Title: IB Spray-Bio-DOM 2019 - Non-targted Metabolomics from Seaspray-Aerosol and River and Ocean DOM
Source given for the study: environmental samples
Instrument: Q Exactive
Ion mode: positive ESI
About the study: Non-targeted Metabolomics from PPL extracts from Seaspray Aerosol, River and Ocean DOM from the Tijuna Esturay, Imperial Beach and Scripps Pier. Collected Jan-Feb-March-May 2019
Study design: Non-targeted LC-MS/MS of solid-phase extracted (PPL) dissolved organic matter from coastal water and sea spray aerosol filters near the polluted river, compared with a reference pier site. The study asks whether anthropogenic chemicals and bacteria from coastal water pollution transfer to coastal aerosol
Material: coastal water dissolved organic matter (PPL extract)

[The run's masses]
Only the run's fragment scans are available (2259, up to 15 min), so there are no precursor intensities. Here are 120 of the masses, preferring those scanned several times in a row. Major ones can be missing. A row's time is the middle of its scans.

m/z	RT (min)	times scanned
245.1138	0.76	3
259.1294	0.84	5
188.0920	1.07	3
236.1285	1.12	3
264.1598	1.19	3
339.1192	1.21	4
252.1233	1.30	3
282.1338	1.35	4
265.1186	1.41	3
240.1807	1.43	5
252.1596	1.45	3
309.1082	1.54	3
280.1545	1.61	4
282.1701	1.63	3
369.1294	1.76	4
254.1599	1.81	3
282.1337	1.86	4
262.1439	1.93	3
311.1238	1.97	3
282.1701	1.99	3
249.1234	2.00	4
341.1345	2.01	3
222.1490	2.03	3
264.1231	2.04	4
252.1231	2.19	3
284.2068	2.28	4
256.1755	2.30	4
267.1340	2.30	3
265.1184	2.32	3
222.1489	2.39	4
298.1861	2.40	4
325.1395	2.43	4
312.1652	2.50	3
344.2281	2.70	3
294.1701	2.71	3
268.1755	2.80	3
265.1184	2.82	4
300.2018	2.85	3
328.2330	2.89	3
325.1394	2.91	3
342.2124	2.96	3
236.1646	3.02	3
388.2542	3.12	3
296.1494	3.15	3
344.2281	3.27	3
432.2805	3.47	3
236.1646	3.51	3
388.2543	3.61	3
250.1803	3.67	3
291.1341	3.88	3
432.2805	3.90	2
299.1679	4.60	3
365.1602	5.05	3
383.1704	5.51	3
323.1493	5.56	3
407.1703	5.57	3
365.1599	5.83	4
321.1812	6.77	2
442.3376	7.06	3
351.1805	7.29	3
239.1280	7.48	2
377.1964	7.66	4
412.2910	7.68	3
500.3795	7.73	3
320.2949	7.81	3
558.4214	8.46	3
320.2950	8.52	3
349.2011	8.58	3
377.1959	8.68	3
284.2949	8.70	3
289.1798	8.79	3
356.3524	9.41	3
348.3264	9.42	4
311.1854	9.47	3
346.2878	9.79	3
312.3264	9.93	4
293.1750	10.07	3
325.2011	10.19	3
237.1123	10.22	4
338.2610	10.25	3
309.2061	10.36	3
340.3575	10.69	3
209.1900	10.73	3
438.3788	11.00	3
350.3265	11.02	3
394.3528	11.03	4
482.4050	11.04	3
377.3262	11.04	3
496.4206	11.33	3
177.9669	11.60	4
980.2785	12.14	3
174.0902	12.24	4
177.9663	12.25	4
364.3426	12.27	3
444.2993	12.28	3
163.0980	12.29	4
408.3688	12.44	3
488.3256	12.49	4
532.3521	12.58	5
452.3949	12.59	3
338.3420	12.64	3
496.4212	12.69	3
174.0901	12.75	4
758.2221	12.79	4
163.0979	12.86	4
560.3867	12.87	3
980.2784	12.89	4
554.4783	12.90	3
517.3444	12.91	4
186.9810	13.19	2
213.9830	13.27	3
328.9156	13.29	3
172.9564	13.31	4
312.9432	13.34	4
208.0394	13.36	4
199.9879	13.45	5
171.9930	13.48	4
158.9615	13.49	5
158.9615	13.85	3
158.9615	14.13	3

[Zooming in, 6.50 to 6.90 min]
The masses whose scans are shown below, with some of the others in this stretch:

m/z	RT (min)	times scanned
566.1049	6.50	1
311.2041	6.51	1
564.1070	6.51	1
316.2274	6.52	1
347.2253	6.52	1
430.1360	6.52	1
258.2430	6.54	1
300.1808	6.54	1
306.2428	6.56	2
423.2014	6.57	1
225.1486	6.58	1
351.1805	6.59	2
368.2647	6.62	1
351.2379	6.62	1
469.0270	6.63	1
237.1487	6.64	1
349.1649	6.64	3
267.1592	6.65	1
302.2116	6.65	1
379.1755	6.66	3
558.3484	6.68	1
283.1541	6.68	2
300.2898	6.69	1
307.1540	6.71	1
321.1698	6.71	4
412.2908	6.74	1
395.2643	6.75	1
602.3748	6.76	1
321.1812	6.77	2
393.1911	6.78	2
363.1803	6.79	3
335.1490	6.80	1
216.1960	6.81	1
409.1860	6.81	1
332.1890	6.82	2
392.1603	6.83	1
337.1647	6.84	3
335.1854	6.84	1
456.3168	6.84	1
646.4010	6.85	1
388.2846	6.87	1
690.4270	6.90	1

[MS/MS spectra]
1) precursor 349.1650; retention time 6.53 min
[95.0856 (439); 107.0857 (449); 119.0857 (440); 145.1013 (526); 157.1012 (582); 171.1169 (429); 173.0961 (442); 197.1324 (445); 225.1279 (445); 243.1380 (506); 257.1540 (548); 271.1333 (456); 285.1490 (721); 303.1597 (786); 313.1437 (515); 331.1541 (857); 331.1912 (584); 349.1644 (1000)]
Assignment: Fragments: 331.1541 C19H23O5+, 303.1597 C18H23O4+, 285.1490 C18H21O3+, 157.1012 C12H13+. Composition C19H25O6+; not identified further. (p = 1.00)

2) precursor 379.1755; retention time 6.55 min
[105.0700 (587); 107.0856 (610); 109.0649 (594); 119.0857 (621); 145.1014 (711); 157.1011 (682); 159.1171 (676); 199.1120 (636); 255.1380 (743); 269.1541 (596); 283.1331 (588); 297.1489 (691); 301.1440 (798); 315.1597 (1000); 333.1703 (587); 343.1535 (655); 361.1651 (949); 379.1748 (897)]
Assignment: Peaks explained: 361.1651 C20H25O6+, 315.1597 C19H23O4+. C20H27O7+; most likely C20H26O7 as [M+H]+. No structure assigned. (p = 0.94)

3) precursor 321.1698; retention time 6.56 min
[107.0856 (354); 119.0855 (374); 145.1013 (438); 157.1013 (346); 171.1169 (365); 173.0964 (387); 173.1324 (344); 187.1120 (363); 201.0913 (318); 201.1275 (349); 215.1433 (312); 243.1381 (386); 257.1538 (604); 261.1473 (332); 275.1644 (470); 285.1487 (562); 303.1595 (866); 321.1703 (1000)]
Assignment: Fragment formulas: 303.1595 C18H23O4+, 285.1487 C18H21O3+, 275.1644 C17H23O3+, 257.1538 C17H21O2+, 173.0964 C12H13O+, 145.1013 C11H13+. Composition C18H25O5+; not identified further. (p = 1.00)

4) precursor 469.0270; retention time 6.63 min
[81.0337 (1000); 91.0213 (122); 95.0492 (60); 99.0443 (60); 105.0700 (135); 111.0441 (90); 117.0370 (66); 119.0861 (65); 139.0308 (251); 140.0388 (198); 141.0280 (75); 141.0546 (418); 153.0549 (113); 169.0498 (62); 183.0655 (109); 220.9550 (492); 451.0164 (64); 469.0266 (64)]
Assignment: Low-mass fragments fit 153.0549 C8H9O3+, 141.0546 C7H9O3+, 111.0441 C6H7O2+, 105.0700 C8H9+, 81.0337 C5H5O+.

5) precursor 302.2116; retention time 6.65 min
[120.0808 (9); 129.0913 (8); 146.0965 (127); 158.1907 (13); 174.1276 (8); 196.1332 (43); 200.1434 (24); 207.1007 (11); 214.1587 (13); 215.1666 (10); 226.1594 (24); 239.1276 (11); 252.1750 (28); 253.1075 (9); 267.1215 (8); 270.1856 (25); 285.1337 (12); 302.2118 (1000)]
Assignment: Neutral losses: CH4O to 270.1856. Assigned product ions: 270.1856 C18H24NO+, 252.1750 C18H22N+, 226.1594 C16H20N+, 200.1434 C14H18N+, 196.1332 C11H18NO2+, 146.0965 C10H12N+. C19H28NO2+; most likely C19H27NO2 as [M+H]+. No structure assigned. (p = 0.80)

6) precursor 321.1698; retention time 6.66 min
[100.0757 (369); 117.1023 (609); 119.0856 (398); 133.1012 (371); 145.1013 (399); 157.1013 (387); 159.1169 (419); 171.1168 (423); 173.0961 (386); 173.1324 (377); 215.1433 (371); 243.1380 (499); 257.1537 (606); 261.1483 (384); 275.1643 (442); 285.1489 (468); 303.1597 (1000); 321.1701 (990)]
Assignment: Neutral losses: H2O to 303.1597, 2 H2O to 285.1489, CH2O2 to 275.1643, CH2O2 + H2O to 257.1537. C18H25O5+; most likely C18H24O5 as [M+H]+. No structure assigned. (p = 0.88)

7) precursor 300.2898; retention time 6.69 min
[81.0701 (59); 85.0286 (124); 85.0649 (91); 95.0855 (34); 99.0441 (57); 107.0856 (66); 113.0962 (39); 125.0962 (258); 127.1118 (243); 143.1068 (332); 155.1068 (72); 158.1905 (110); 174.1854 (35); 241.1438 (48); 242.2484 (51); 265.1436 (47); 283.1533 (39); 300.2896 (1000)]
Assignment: Fragment formulas: 143.1068 C8H15O2+, 125.0962 C8H13O+. Composition C18H38NO2+; not identified further. May be an in-source fragment. (p = 0.99)

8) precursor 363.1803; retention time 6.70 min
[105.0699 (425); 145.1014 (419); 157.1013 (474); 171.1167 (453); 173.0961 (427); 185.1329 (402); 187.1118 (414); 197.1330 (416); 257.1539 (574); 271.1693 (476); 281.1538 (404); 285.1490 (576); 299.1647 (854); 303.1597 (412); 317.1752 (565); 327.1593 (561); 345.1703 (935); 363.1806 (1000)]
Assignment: Fragments: 345.1703 C20H25O5+, 327.1593 C20H23O4+, 317.1752 C19H25O4+, 299.1647 C19H23O3+, 285.1490 C18H21O3+, 257.1539 C17H21O2+. C20H27O6+; most likely C20H26O6 as [M+H]+. No structure assigned. (p = 0.94)

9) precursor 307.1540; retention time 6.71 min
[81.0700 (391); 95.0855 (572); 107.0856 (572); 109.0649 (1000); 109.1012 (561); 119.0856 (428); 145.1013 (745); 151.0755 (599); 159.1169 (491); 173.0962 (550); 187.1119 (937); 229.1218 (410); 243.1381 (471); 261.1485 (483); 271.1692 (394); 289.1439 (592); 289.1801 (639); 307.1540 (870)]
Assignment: Fragment formulas: 187.1119 C13H15O+, 109.0649 C7H9O+. C17H23O5+; most likely C17H22O5 as [M+H]+. No structure assigned. (p = 0.76)

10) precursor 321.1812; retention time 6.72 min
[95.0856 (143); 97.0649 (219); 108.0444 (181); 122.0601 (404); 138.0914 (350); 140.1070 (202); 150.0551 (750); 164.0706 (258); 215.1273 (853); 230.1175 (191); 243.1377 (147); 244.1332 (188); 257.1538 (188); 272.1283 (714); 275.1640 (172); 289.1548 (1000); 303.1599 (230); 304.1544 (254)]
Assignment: Neutral losses: NH3 to 304.1544, CH4O to 289.1548, C3H9NO2 to 230.1175. Peaks explained: 289.1548 C16H21N2O3+, 215.1273 C11H19O4+, 150.0551 C8H8NO2+. C17H25N2O4+; most likely C17H24N2O4 as [M+H]+. No structure assigned. (p = 0.85)

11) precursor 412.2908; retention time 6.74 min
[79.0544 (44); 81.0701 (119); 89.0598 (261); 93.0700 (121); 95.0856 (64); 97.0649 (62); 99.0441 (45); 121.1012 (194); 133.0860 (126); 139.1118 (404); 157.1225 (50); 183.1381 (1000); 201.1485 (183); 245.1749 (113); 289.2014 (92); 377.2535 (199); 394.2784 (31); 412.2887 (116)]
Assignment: Assigned product ions: 377.2535 C19H37O7+, 201.1485 C11H21O3+, 183.1381 C11H19O2+, 139.1118 C9H15O+, 121.1012 C9H13+, 89.0598 C4H9O2+. C19H42NO8+; most likely C19H38O8 as [M+NH4]+. No structure assigned. (p = 0.99)

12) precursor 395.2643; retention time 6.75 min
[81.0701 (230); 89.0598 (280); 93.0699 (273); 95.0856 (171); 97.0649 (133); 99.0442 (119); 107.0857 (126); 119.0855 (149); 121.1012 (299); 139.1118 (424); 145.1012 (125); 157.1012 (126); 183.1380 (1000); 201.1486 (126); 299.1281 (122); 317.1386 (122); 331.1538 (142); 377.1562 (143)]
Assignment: Comes out with scan 11, and the two masses fit one molecule, C19H38O8, as [M+NH4]+ there and [M+H]+ here. The ion is then C19H39O8+.

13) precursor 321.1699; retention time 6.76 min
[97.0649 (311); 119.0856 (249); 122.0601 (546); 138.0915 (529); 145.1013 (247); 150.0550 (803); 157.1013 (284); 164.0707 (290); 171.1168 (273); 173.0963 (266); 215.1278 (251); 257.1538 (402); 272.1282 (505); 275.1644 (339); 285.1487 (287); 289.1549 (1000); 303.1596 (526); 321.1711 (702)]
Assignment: Probably not a sample metabolite as such: calcium adduct ion, CaC12H29N2O5+. (p = 0.59)

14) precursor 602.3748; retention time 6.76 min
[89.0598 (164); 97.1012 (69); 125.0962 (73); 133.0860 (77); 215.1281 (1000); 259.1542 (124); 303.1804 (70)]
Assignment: C27H56NO13+; most likely C27H52O13 as [M+NH4]+. No structure assigned. (p = 0.98).
Candidates for C27H52O13 [M+NH4]+, with the chance of each: O=C(O)CCCCCCCC(=O)OCCOCCOCCOCCOCCOCCOCCOCCOCCO (in silico) 0.15 | O=C(CCCCCCCC(=O)OCCOCCOCCOCCOCCO)OCCOCCOCCOCCO (in silico) 0.07 | not listed 0.78

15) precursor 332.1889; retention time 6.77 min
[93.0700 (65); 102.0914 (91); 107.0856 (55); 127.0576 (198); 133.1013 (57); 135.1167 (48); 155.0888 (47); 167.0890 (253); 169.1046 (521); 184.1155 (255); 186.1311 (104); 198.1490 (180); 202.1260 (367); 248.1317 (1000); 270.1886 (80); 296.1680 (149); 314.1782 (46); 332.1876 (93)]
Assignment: Fragments: 248.1317 C11H22NO3S+, 202.1260 C10H20NOS+, 184.1155 C10H18NS+, 169.1046 C10H17S+, 167.0890 C10H15S+, 127.0576 C7H11S+. C16H30NO4S+; most likely C16H29NO4S as [M+H]+. No structure assigned. (p = 0.90)

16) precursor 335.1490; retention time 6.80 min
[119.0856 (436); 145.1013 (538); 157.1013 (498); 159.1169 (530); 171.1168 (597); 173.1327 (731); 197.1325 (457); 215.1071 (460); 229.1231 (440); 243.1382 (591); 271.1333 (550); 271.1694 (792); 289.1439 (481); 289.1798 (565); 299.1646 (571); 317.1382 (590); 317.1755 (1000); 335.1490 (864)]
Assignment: Neutral losses: H2O to 317.1382, CH2O2 to 289.1439, CH2O2 + H2O to 271.1333, C6H8O6 to 159.1169. Fragment formulas: 243.1382 C16H19O2+, 173.1327 C13H17+, 171.1168 C13H15+. Composition C18H23O6+; not identified further. (p = 0.99)

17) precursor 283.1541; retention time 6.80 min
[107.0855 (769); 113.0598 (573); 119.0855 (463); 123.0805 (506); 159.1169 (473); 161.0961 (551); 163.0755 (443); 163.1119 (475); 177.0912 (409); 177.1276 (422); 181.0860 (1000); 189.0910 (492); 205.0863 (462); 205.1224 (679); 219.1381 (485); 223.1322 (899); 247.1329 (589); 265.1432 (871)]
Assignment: Neutral losses: H2O to 265.1432, 2 H2O to 247.1329, C2H4O2 to 223.1322, CH2O2 + H2O to 219.1381. C15H23O5+; most likely C15H22O5 as [M+H]+. No structure assigned. (p = 0.90)

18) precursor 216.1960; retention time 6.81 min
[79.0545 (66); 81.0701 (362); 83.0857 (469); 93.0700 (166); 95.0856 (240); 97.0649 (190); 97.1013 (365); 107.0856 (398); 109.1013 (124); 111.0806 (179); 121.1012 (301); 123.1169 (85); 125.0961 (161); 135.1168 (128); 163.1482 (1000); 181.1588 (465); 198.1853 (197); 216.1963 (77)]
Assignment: Assigned ions: 181.1588 C12H21O+, 163.1482 C12H19+, 83.0857 C6H11+. Composition C12H26NO2+; not identified further. (p = 1.00)

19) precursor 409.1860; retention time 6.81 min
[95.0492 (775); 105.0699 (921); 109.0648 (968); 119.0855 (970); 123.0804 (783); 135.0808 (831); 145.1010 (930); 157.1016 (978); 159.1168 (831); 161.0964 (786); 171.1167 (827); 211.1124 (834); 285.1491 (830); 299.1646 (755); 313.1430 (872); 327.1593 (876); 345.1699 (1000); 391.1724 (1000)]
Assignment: Fragment formulas: 345.1699 C20H25O5+, 157.1016 C12H13+, 119.0855 C9H11+. C21H29O8+; most likely C21H28O8 as [M+H]+. No structure assigned. (p = 0.91)

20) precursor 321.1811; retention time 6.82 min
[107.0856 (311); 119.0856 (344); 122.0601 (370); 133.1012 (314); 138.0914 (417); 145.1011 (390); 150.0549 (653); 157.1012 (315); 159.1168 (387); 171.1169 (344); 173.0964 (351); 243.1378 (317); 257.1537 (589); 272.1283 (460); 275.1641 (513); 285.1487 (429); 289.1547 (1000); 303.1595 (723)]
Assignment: Neutral losses: CH4O to 289.1547. Peaks explained: 289.1547 C16H21N2O3+, 150.0549 C8H8NO2+. Ion formula probably C17H25N2O4+. (p = 0.56)

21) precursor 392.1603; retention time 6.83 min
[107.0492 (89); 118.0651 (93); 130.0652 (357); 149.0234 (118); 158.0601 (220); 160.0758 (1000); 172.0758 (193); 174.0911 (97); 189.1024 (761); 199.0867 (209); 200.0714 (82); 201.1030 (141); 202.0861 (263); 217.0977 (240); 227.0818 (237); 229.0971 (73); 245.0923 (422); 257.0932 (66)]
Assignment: Fragments: 245.0923 C13H13N2O3+, 189.1024 C11H13N2O+, 160.0758 C10H10NO+. C22H22N3O4+; most likely C22H21N3O4 as [M+H]+. No structure assigned. (p = 0.96).
Candidates for C22H21N3O4 [M+H]+, with the chance of each: N#CCCOc1ccc(C2OC(c3c[nH]c4ccccc34)C(=O)NC2CO)cc1 0.23 | N#CCCOc1ccc(C(O)C2COC(c3c[nH]c4ccccc34)C(=O)N2)cc1 0.13 | not listed 0.64

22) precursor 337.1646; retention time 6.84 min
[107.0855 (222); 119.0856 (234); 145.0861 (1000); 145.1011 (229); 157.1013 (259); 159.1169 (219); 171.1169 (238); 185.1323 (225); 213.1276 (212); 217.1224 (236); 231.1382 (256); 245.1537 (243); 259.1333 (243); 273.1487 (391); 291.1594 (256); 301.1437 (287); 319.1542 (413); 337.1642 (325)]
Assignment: Peaks explained: 319.1542 C18H23O5+, 273.1487 C17H21O3+, 145.0861 C7H13O3+. C18H25O6+; most likely C18H24O6 as [M+H]+. No structure assigned. (p = 0.95)

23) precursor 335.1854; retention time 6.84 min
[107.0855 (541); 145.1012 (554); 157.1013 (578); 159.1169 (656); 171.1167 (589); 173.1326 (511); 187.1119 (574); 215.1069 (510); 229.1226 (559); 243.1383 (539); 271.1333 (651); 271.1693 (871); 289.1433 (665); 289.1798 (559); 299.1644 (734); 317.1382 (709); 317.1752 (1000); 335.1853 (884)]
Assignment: Assigned product ions: 317.1752 C19H25O4+, 299.1644 C19H23O3+, 271.1693 C18H23O2+. Composition C19H27O5+; not identified further. (p = 1.00)

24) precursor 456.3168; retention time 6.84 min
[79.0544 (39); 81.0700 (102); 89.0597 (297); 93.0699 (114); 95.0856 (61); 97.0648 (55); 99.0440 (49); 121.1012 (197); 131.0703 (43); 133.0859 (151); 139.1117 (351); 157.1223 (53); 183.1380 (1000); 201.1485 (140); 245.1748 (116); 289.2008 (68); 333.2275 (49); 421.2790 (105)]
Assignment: C21H46NO9+; most likely C21H42O9 as [M+NH4]+. No structure assigned. (p = 0.99).
Candidates for C21H42O9 [M+NH4]+, with the chance of each: O=C(CCCCCCCCO)OCCOCCOCCOCCOCCOCCO (in silico) 0.07 | O=C(O)CCCCCCCCOCCOCCOCCOCCOCCOCCO (in silico) 0.03 | not listed 0.90

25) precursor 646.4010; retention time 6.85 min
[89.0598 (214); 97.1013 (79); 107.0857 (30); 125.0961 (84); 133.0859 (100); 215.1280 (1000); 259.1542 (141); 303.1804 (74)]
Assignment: Assigned product ions: 259.1542 C13H23O5+, 215.1280 C11H19O4+, 89.0598 C4H9O2+. C29H60NO14+; most likely C29H56O14 as [M+NH4]+. No structure assigned. (p = 0.99).
Candidates for C29H56O14 [M+NH4]+, with the chance of each: O=C(O)CCCCCCCC(=O)OCCOCCOCCOCCOCCOCCOCCOCCOCCOCCO (in silico) 0.16 | not listed 0.84

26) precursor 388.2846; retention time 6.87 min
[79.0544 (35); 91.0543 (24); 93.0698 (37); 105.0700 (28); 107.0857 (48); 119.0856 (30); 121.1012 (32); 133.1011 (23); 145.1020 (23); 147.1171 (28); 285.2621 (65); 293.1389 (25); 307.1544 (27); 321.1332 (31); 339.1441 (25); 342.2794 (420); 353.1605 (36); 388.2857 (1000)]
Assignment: Peaks explained: 342.2794 C23H36NO+, 107.0857 C8H11+, 93.0698 C7H9+. C24H38NO3+; most likely C24H37NO3 as [M+H]+. No structure assigned. (p = 0.85)

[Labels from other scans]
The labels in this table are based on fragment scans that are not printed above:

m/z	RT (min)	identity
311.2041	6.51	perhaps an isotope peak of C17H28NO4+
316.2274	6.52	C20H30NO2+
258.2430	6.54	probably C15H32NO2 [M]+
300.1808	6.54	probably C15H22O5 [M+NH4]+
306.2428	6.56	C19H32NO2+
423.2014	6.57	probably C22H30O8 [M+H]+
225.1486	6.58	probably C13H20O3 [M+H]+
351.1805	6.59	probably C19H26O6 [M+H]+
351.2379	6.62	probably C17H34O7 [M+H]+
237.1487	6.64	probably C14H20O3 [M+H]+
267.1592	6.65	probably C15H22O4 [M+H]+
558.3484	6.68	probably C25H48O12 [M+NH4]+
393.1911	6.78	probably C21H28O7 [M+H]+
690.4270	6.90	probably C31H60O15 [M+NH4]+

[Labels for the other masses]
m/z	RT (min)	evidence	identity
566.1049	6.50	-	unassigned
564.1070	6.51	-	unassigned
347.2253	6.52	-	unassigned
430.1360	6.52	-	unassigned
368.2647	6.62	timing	probably [M+NH4]+ of the molecule that gives 351.2379 (C17H34O7)
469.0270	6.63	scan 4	unassigned
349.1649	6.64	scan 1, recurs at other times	C19H25O6+ (perhaps background, or a peak's tail)
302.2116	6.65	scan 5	probably C19H27NO2 [M+H]+
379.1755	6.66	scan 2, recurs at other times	probably C20H26O7 [M+H]+ (perhaps background, or a peak's tail)
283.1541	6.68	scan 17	probably C15H22O5 [M+H]+
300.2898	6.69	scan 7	C18H38NO2+
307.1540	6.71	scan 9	probably C17H22O5 [M+H]+
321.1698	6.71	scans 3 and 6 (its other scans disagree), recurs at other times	probably C18H24O5 [M+H]+ (perhaps background, or a peak's tail)
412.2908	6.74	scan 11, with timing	probably [M+NH4]+ of the molecule that gives 395.2643 (C19H38O8)
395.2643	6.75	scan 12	probably C19H38O8 [M+H]+
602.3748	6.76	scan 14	probably C27H52O13 [M+NH4]+
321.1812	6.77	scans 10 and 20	probably C17H24N2O4 [M+H]+
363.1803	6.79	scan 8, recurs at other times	probably C20H26O6 [M+H]+ (perhaps background, or a peak's tail)
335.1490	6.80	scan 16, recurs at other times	C18H23O6+ (perhaps background, or a peak's tail)
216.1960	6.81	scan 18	C12H26NO2+
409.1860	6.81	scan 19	probably C21H28O8 [M+H]+
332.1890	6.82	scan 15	probably C16H29NO4S [M+H]+
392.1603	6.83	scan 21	probably C22H21N3O4 [M+H]+
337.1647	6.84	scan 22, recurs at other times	probably C18H24O6 [M+H]+ (perhaps background, or a peak's tail)
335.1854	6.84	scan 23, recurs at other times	C19H27O5+ (perhaps background, or a peak's tail)
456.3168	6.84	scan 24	probably C21H42O9 [M+NH4]+, in a PEG-type series, so probably a contaminant
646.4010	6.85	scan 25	probably C29H56O14 [M+NH4]+
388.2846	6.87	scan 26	probably C24H37NO3 [M+H]+

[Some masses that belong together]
- At 6.62 min, 2 masses probably come from one molecule, C17H34O7: 351.2379 [M+H]+ and 368.2647 [M+NH4]+.
- At 6.75 min, 2 masses probably come from one molecule, C19H38O8: 395.2643 [M+H]+ and 412.2908 [M+NH4]+.